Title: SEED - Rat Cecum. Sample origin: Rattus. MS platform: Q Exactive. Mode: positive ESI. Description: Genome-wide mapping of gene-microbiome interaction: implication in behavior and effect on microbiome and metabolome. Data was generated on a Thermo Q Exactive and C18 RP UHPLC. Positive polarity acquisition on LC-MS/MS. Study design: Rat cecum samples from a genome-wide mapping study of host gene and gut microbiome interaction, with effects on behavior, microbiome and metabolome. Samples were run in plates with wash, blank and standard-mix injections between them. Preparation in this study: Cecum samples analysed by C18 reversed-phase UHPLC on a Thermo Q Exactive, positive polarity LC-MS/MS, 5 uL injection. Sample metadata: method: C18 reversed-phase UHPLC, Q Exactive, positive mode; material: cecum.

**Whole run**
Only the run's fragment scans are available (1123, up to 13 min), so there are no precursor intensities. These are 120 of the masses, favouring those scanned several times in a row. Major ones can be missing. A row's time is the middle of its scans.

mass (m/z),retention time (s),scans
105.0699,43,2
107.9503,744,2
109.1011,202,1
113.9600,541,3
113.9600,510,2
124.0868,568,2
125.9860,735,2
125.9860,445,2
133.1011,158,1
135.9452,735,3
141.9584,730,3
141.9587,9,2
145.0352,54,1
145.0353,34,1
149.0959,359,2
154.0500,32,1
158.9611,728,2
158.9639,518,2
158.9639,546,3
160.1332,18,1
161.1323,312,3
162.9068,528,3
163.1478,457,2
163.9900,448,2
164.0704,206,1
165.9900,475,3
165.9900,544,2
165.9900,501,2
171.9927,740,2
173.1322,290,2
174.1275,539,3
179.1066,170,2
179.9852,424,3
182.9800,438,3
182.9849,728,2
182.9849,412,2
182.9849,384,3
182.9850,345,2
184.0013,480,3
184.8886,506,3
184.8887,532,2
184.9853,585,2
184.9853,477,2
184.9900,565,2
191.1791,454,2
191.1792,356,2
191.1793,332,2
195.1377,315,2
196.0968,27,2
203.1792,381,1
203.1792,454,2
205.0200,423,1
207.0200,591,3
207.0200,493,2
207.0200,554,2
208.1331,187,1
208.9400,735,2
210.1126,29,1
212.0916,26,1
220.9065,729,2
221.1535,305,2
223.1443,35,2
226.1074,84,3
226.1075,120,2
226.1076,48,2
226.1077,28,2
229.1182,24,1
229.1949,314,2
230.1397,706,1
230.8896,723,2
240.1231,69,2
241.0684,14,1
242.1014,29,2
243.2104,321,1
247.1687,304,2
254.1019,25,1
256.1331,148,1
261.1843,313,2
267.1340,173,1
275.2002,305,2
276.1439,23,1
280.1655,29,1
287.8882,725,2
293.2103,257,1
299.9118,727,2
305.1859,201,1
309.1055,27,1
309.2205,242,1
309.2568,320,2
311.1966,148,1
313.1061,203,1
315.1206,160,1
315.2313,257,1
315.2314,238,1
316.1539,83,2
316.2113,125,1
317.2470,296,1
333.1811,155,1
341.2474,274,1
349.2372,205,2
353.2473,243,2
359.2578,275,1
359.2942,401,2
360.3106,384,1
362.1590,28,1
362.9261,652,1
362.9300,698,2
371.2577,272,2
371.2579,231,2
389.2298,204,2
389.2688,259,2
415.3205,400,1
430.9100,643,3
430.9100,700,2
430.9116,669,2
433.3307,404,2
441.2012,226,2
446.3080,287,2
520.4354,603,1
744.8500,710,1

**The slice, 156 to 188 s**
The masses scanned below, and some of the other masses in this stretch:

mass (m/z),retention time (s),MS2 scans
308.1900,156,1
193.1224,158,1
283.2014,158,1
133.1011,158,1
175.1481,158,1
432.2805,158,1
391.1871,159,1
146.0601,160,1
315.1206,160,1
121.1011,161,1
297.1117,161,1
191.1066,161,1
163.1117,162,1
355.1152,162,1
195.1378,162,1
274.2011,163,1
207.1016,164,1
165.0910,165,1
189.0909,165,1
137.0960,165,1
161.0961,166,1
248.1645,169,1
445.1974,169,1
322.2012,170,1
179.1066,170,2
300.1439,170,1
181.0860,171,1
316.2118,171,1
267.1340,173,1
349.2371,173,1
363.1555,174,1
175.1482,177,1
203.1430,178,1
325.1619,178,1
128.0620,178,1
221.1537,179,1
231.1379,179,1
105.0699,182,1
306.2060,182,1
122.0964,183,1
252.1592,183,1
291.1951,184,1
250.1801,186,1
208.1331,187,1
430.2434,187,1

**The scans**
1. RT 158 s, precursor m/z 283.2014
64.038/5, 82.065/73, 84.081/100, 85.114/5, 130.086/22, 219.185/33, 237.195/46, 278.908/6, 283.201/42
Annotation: Composition C15H27N2O3+; not identified further.
Assigned peaks: 283.201: precursor | 237.195: C14H25N2O+ (CH2O2 lost) | 219.185: C14H23N2+ (CH2O2 + H2O lost) | 130.086: C6H12NO2+ (C9H15NO lost) | 84.081: C5H10N+ (C10H17NO3 lost) | 82.065: C5H8N+ | 64.038: CH6NO2+

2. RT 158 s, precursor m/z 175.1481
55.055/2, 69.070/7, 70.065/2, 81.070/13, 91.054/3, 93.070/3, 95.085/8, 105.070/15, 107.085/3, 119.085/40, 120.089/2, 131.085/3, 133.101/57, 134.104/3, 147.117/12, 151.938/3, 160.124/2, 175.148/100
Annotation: Composition C13H19+; not identified further.
Assigned peaks: 175.148: precursor | 147.117: C11H15+ (C2H4 lost) | 133.101: C10H13+ (C3H6 lost) | 131.085: C10H11+ (C3H8 lost) | 119.085: C9H11+ (C4H8 lost) | 107.085: C8H11+ (C5H8 lost) | 105.070: C8H9+ (C5H10 lost) | 95.085: C7H11+ (C6H8 lost) | 93.070: C7H9+ (C6H10 lost) | 91.054: C7H7+ (C6H12 lost) | 81.070: C6H9+ (C7H10 lost) | 69.070: C5H9+ (C8H10 lost)
Candidates for C13H20O [M+H-H2O]+, with the chance of each: 2,5,5-trimethyl-1,3,6,7-tetrahydronaphthalen-2-ol, CC1(O)CC=C2C(=CCCC2(C)C)C1, p=12% | CC1=CC2=CC(O)CC(C)(C)C2CC1 (in silico), p=3% | something else, p=85%

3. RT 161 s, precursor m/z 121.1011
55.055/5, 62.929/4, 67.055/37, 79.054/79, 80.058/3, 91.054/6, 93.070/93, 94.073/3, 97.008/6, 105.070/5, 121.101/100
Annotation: Composition C9H13+; not identified further.
Assigned peaks: 121.101: precursor | 105.070: C8H9+ (CH4 lost) | 93.070: C7H9+ (C2H4 lost) | 91.054: C7H7+ (C2H6 lost) | 79.054: C6H7+ (C3H6 lost) | 67.055: C5H7+ (C4H6 lost) | 55.055: C4H7+ (C5H6 lost)

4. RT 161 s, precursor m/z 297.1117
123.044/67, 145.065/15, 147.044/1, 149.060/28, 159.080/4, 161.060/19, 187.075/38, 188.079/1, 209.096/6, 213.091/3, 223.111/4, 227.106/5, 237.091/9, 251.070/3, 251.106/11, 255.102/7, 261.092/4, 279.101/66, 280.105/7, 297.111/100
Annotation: Composition C18H17O4+; not identified further.
Assigned peaks: 297.111: precursor | 279.101: C18H15O3+ (H2O lost) | 261.092: C18H13O2+ (2 H2O lost) | 255.102: C16H15O3+ (C2H2O lost) | 251.106: C17H15O2+ (CH2O2 lost) | 251.070: C16H11O3+ (C2H6O lost) | 237.091: C16H13O2+ (C2H4O2 lost) | 227.106: C15H15O2+ (C3H2O2 lost) | 223.111: C16H15O+ (C2H2O3 lost) | 213.091: C14H13O2+ (C4H4O2 lost) | 209.096: C15H13O+ (C3H4O3 lost) | 187.075: C12H11O2+ (C6H6O2 lost) | 161.060: C10H9O2+ (C8H8O2 lost) | 159.080: C11H11O+ (C7H6O3 lost) | 149.060: C9H9O2+ (C9H8O2 lost) | 145.065: C10H9O+ (C8H8O3 lost) | 123.044: C7H7O2+ (C11H10O2 lost)

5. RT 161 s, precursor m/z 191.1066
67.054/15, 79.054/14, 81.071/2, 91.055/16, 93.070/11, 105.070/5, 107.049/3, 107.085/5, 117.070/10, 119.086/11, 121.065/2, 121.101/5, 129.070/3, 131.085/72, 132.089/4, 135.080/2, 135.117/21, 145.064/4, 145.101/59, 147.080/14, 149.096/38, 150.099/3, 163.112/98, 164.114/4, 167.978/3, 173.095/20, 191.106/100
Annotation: Composition C12H15O2+; not identified further.
Assigned peaks: 191.106: precursor | 173.095: C12H13O+ (H2O lost) | 163.112: C11H15O+ (CO lost) | 149.096: C10H13O+ (C2H2O lost) | 147.080: C10H11O+ (C2H4O lost) | 145.101: C11H13+ (CH2O2 lost) | 135.117: C10H15+ (C2O2 lost) | 131.085: C10H11+ (C2H4O2 lost) | 121.101: C9H13+ (C3H2O2 lost) | 119.086: C9H11+ (C3H4O2 lost) | 117.070: C9H9+ (C3H6O2 lost) | 107.085: C8H11+ (C4H4O2 lost) | 105.070: C8H9+ (C4H6O2 lost) | 93.070: C7H9+ (C5H6O2 lost) | 91.055: C7H7+ (C5H8O2 lost) | 79.054: C6H7+ (C6H8O2 lost) | 67.054: C5H7+ (C7H8O2 lost)

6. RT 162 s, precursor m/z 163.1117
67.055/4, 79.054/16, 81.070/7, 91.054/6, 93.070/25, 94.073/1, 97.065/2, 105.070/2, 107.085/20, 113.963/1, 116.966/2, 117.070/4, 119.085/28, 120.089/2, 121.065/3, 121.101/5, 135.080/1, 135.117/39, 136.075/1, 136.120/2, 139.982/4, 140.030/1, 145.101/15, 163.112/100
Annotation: Composition C11H15O+; not identified further.
Assigned peaks: 163.112: precursor | 145.101: C11H13+ (H2O lost) | 135.117: C10H15+ (CO lost) | 121.101: C9H13+ (C2H2O lost) | 121.065: C8H9O+ (C3H6 lost) | 119.085: C9H11+ (C2H4O lost) | 117.070: C9H9+ (C2H6O lost) | 107.085: C8H11+ (C3H4O lost) | 105.070: C8H9+ (C3H6O lost) | 97.065: C6H9O+ (C5H6 lost) | 93.070: C7H9+ (C4H6O lost) | 91.054: C7H7+ (C4H8O lost) | 81.070: C6H9+ (C5H6O lost) | 79.054: C6H7+ (C5H8O lost) | 67.055: C5H7+ (C6H8O lost)

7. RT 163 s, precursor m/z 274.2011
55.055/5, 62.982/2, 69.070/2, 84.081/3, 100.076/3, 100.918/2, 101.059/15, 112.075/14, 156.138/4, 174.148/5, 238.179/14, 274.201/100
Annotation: Composition C14H28NO4+; not identified further. Likely class: Fatty Acyls.
Assigned peaks: 274.201: precursor | 238.179: C14H24NO2+ (2 H2O lost) | 174.148: C9H20NO2+ (C5H8O2 lost) | 156.138: C9H18NO+ (C5H10O3 lost) | 112.075: C6H10NO+ (C8H18O3 lost) | 101.059: C5H9O2+ (C9H19NO2 lost) | 100.076: C5H10NO+ (C9H18O3 lost) | 84.081: C5H10N+ (C9H18O4 lost) | 69.070: C5H9+ | 55.055: C4H7+

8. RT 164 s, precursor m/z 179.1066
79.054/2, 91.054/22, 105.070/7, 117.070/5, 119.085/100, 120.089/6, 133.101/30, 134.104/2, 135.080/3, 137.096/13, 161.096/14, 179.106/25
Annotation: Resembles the [M+H-H2O]+ spectrum of 3-hydroxy-4,6-nonadienoic acid (CCC=CC=CC(O)CC(=O)O, m/z 153.0910); the precursor differs by +C2H2. (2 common, 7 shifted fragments) Ion formula C11H15O2+. Suggests C2H2 more (two carbons and a double bond). Treat the relationship as a lead only.
Assigned peaks: 179.106: precursor | 161.096: C11H13O+ (H2O lost) | 137.096: C9H13O+ (C2H2O lost) | 135.080: C9H11O+ (C2H4O lost) | 133.101: C10H13+ (CH2O2 lost) | 119.085: C9H11+ (C2H4O2 lost) | 117.070: C9H9+ (C2H6O2 lost) | 105.070: C8H9+ (C3H6O2 lost) | 91.054: C7H7+ (C4H8O2 lost) | 79.054: C6H7+ (C5H8O2 lost)

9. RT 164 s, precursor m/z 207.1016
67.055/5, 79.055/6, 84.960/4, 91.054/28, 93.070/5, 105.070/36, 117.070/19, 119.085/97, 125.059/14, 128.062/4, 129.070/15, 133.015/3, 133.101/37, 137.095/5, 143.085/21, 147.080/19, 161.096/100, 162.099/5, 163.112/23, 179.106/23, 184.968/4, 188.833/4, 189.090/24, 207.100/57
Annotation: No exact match. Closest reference: 2-Methyl-3-methoxy-4-phenylbutyric acid, COC(Cc1ccccc1)C(C)C(=O)O ([M+H]+ 209.1172), shifted by -2.0157 (-H2). (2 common, 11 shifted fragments) So [M+H]+ of C12H14O3. The scaffold is a hypothesis.
Assigned peaks: 207.100: precursor | 189.090: C12H13O2+ (H2O lost) | 179.106: C11H15O2+ (CO lost) | 163.112: C11H15O+ (CO2 lost) | 161.096: C11H13O+ (CH2O2 lost) | 147.080: C10H11O+ (C2H4O2 lost) | 143.085: C11H11+ (CH2O2 + H2O lost) | 133.101: C10H13+ (C2H2O3 lost) | 129.070: C10H9+ (C2H6O3 lost) | 119.085: C9H11+ (C3H4O3 lost) | 117.070: C9H9+ (C3H6O3 lost) | 105.070: C8H9+ (C4H6O3 lost) | 93.070: C7H9+ (C5H6O3 lost) | 91.054: C7H7+ (C5H8O3 lost) | 79.055: C6H7+ (C6H8O3 lost) | 67.055: C5H7+ (C7H8O3 lost)

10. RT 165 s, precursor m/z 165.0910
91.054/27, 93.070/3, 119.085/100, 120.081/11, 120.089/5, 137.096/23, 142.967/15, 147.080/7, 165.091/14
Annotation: Formula only (level 4): ion C10H13O2+; adduct uncertain.
Assigned peaks: 165.091: precursor | 147.080: C10H11O+ (H2O lost) | 137.096: C9H13O+ (CO lost) | 119.085: C9H11+ (CH2O2 lost) | 91.054: C7H7+ (C3H6O2 lost)

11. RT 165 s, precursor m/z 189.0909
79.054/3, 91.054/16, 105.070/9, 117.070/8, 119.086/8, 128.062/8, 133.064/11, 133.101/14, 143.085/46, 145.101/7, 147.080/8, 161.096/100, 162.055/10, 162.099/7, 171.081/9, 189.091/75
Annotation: Appears at about the same time as scan 9, and the two masses fit one molecule, C12H14O3, as [M+H]+ there and [M+H-H2O]+ here. So this ion is probably C12H13O2+.
Assigned peaks: 189.091: precursor | 171.081: C12H11O+ (H2O lost) | 161.096: C11H13O+ (CO lost) | 147.080: C10H11O+ (C2H2O lost) | 145.101: C11H13+ (CO2 lost) | 143.085: C11H11+ (CH2O2 lost) | 133.101: C10H13+ (C2O2 lost) | 133.064: C9H9O+ (C3H4O lost) | 119.086: C9H11+ (C3H2O2 lost) | 117.070: C9H9+ (C3H4O2 lost) | 105.070: C8H9+ (C4H4O2 lost) | 91.054: C7H7+ (C5H6O2 lost)

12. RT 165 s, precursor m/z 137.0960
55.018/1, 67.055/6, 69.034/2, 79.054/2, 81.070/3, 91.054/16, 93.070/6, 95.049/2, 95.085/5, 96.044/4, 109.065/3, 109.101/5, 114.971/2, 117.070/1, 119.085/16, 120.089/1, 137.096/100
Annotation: Composition C9H13O+; not identified further.
Assigned peaks: 137.096: precursor | 119.085: C9H11+ (H2O lost) | 109.101: C8H13+ (CO lost) | 109.065: C7H9O+ (C2H4 lost) | 95.085: C7H11+ (C2H2O lost) | 95.049: C6H7O+ (C3H6 lost) | 93.070: C7H9+ (C2H4O lost) | 91.054: C7H7+ (C2H6O lost) | 81.070: C6H9+ (C3H4O lost) | 79.054: C6H7+ (C3H6O lost) | 69.034: C4H5O+ (C5H8 lost) | 67.055: C5H7+ (C4H6O lost) | 55.018: C3H3O+ (C6H10 lost)

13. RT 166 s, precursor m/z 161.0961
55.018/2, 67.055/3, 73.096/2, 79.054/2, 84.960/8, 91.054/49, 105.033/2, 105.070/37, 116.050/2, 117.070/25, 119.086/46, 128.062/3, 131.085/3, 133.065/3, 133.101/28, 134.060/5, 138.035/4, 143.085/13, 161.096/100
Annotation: Composition C11H13O+; not identified further.
Assigned peaks: 161.096: precursor | 143.085: C11H11+ (H2O lost) | 133.101: C10H13+ (CO lost) | 133.065: C9H9O+ (C2H4 lost) | 131.085: C10H11+ (CH2O lost) | 119.086: C9H11+ (C2H2O lost) | 117.070: C9H9+ (C2H4O lost) | 105.070: C8H9+ (C3H4O lost) | 105.033: C7H5O+ (C4H8 lost) | 91.054: C7H7+ (C4H6O lost) | 79.054: C6H7+ (C5H6O lost) | 67.055: C5H7+ (C6H6O lost)

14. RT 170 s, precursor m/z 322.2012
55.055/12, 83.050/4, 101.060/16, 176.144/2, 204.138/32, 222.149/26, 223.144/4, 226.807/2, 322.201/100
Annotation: Composition C18H28NO4+; not identified further.
Assigned peaks: 322.201: precursor | 222.149: C13H20NO2+ (C5H8O2 lost) | 204.138: C13H18NO+ (C5H10O3 lost) | 176.144: C12H18N+ (C6H10O4 lost) | 101.060: C5H9O2+ | 83.050: C5H7O+ | 55.055: C4H7+

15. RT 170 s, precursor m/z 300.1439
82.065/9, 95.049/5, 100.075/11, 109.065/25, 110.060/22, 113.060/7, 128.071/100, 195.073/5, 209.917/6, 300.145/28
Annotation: Ion formula probably C14H22NO6+.
Assigned peaks: 300.145: precursor | 128.071: C6H10NO2+ (C8H12O4 lost) | 113.060: C6H9O2+ (C8H13NO4 lost) | 110.060: C6H8NO+ (C8H14O5 lost) | 109.065: C7H9O+ (C7H13NO5 lost) | 100.075: C5H10NO+ | 95.049: C6H7O+ | 82.065: C5H8N+

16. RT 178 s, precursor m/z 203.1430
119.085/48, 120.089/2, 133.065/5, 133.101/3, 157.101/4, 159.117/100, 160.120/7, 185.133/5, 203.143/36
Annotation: Composition C14H19O+; not identified further. Possibly formed in the source.
Assigned peaks: 203.143: precursor | 185.133: C14H17+ (H2O lost) | 159.117: C12H15+ (C2H4O lost) | 157.101: C12H13+ (C2H6O lost) | 133.065: C9H9O+ (C5H10 lost) | 119.085: C9H11+ (C5H8O lost)

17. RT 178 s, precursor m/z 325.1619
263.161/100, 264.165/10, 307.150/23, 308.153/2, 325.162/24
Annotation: C15H26NaO6+; most likely C15H26O6 as [M+Na]+. No structure assigned.
Assigned peaks: 325.162: precursor | 307.150: C15H24NaO5+ (H2O lost) | 263.161: C14H24NaO3+ (CH2O3 lost)

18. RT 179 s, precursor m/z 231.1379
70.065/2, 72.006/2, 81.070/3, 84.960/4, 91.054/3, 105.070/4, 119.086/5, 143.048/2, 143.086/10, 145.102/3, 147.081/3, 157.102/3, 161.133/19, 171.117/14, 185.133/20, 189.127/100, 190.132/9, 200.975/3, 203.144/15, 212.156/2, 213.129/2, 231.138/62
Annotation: Composition C15H19O2+; not identified further.
Assigned peaks: 231.138: precursor | 189.127: C13H17O+ (C2H2O lost) | 185.133: C14H17+ (CH2O2 lost) | 171.117: C13H15+ (C2H4O2 lost) | 161.133: C12H17+ (C3H2O2 lost) | 143.086: C11H11+ (C4H8O2 lost) | 119.086: C9H11+ (C6H8O2 lost)

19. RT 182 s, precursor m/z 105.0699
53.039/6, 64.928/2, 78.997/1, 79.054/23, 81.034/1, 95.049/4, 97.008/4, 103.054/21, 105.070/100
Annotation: Composition C8H9+; not identified further.
Assigned peaks: 105.070: precursor | 79.054: C6H7+ (C2H2 lost) | 53.039: C4H5+ (C4H4 lost)

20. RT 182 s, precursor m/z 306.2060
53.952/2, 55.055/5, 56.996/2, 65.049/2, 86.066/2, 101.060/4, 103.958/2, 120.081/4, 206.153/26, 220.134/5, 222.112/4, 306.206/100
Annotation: Composition C18H28NO3+; not identified further.
Assigned peaks: 306.206: precursor | 222.112: C12H16NO3+ (C6H12 lost) | 220.134: C13H18NO2+ (C5H10O lost) | 206.153: C13H20NO+ (C5H8O2 lost) | 120.081: C8H10N+ (C10H18O3 lost) | 101.060: C5H9O2+ | 55.055: C4H7+

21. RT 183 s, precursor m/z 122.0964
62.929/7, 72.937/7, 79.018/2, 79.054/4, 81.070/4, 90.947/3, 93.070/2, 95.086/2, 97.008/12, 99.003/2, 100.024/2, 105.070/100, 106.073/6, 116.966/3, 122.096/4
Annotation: Composition C8H12N+; not identified further.
Assigned peaks: 122.096: precursor | 105.070: C8H9+ (NH3 lost) | 79.054: C6H7+ (C2H5N lost)

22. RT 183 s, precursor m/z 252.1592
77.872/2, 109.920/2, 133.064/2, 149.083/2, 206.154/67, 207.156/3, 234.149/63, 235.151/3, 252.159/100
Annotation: C14H22NO3+; most likely C14H21NO3 as [M+H]+. No structure assigned.
Assigned peaks: 252.159: precursor | 234.149: C14H20NO2+ (H2O lost) | 206.154: C13H20NO+ (CH2O2 lost)
Candidates for C14H21NO3 [M+H]+, with the chance of each: CC(C)CC(NCCc1ccc(O)cc1)C(=O)O, p=10% | 8-(5-hydroxy-6-methyl-2-pyridinyl)octanoic acid, Cc1nc(CCCCCCCC(=O)O)ccc1O, p=6% | 2-[(2-hydroxy-2-phenylethyl)amino]-4-methylpentanoic acid, CC(C)CC(NCC(O)c1ccccc1)C(=O)O, p=5% | something else, p=79%

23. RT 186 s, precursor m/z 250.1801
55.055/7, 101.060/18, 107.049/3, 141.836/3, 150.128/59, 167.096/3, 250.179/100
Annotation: Composition C15H24NO2+; not identified further.
Assigned peaks: 250.179: precursor | 150.128: C10H16N+ (C5H8O2 lost) | 107.049: C7H7O+ (C8H17NO lost) | 101.060: C5H9O2+ (C10H15N lost) | 55.055: C4H7+ (C11H17NO2 lost)

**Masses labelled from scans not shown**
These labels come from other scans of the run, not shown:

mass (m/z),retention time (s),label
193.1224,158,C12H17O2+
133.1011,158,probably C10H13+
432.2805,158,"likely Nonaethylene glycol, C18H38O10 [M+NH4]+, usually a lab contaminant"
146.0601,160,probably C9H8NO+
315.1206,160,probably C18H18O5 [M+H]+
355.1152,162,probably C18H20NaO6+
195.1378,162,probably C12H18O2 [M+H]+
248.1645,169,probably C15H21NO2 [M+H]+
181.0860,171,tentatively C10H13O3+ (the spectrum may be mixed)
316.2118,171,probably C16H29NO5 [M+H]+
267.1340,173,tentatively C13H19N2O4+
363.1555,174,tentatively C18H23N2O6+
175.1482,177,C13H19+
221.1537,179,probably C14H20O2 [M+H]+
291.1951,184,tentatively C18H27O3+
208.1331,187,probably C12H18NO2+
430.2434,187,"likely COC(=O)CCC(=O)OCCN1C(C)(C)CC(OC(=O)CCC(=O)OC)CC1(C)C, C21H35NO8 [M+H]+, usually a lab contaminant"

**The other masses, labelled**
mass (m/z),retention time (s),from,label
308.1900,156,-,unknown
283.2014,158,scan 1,C15H27N2O3+
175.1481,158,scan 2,C13H19+
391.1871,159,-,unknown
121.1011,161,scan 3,C9H13+
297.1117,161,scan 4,C18H17O4+
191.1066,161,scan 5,C12H15O2+
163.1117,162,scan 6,C11H15O+
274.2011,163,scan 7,C14H28NO4+
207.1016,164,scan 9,probably C12H14O3 [M+H]+
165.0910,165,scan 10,C10H13O2+
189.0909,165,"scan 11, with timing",probably [M+H-H2O]+ of the molecule that gives 207.1016 (C12H14O3)
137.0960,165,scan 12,C9H13O+
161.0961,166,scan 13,C11H13O+
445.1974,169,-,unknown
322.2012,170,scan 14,C18H28NO4+
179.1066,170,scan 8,C11H15O2+
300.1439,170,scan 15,tentatively C14H22NO6+
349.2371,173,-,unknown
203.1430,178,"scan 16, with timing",probably [M+H-H2O]+ of the molecule that gives 221.1537 (C14H20O2)
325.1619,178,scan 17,probably C15H26O6 [M+Na]+
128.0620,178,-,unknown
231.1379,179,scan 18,C15H19O2+
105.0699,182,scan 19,C8H9+
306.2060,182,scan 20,C18H28NO3+
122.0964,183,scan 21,C8H12N+
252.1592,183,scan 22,probably C14H21NO3 [M+H]+
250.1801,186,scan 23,C15H24NO2+

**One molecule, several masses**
- At 164 s, 2 masses probably come from one molecule, C12H14O3: 207.1016 [M+H]+ and 189.0909 [M+H-H2O]+.
- At 179 s, 2 masses probably come from one molecule, C14H20O2: 221.1537 [M+H]+ and 203.1430 [M+H-H2O]+.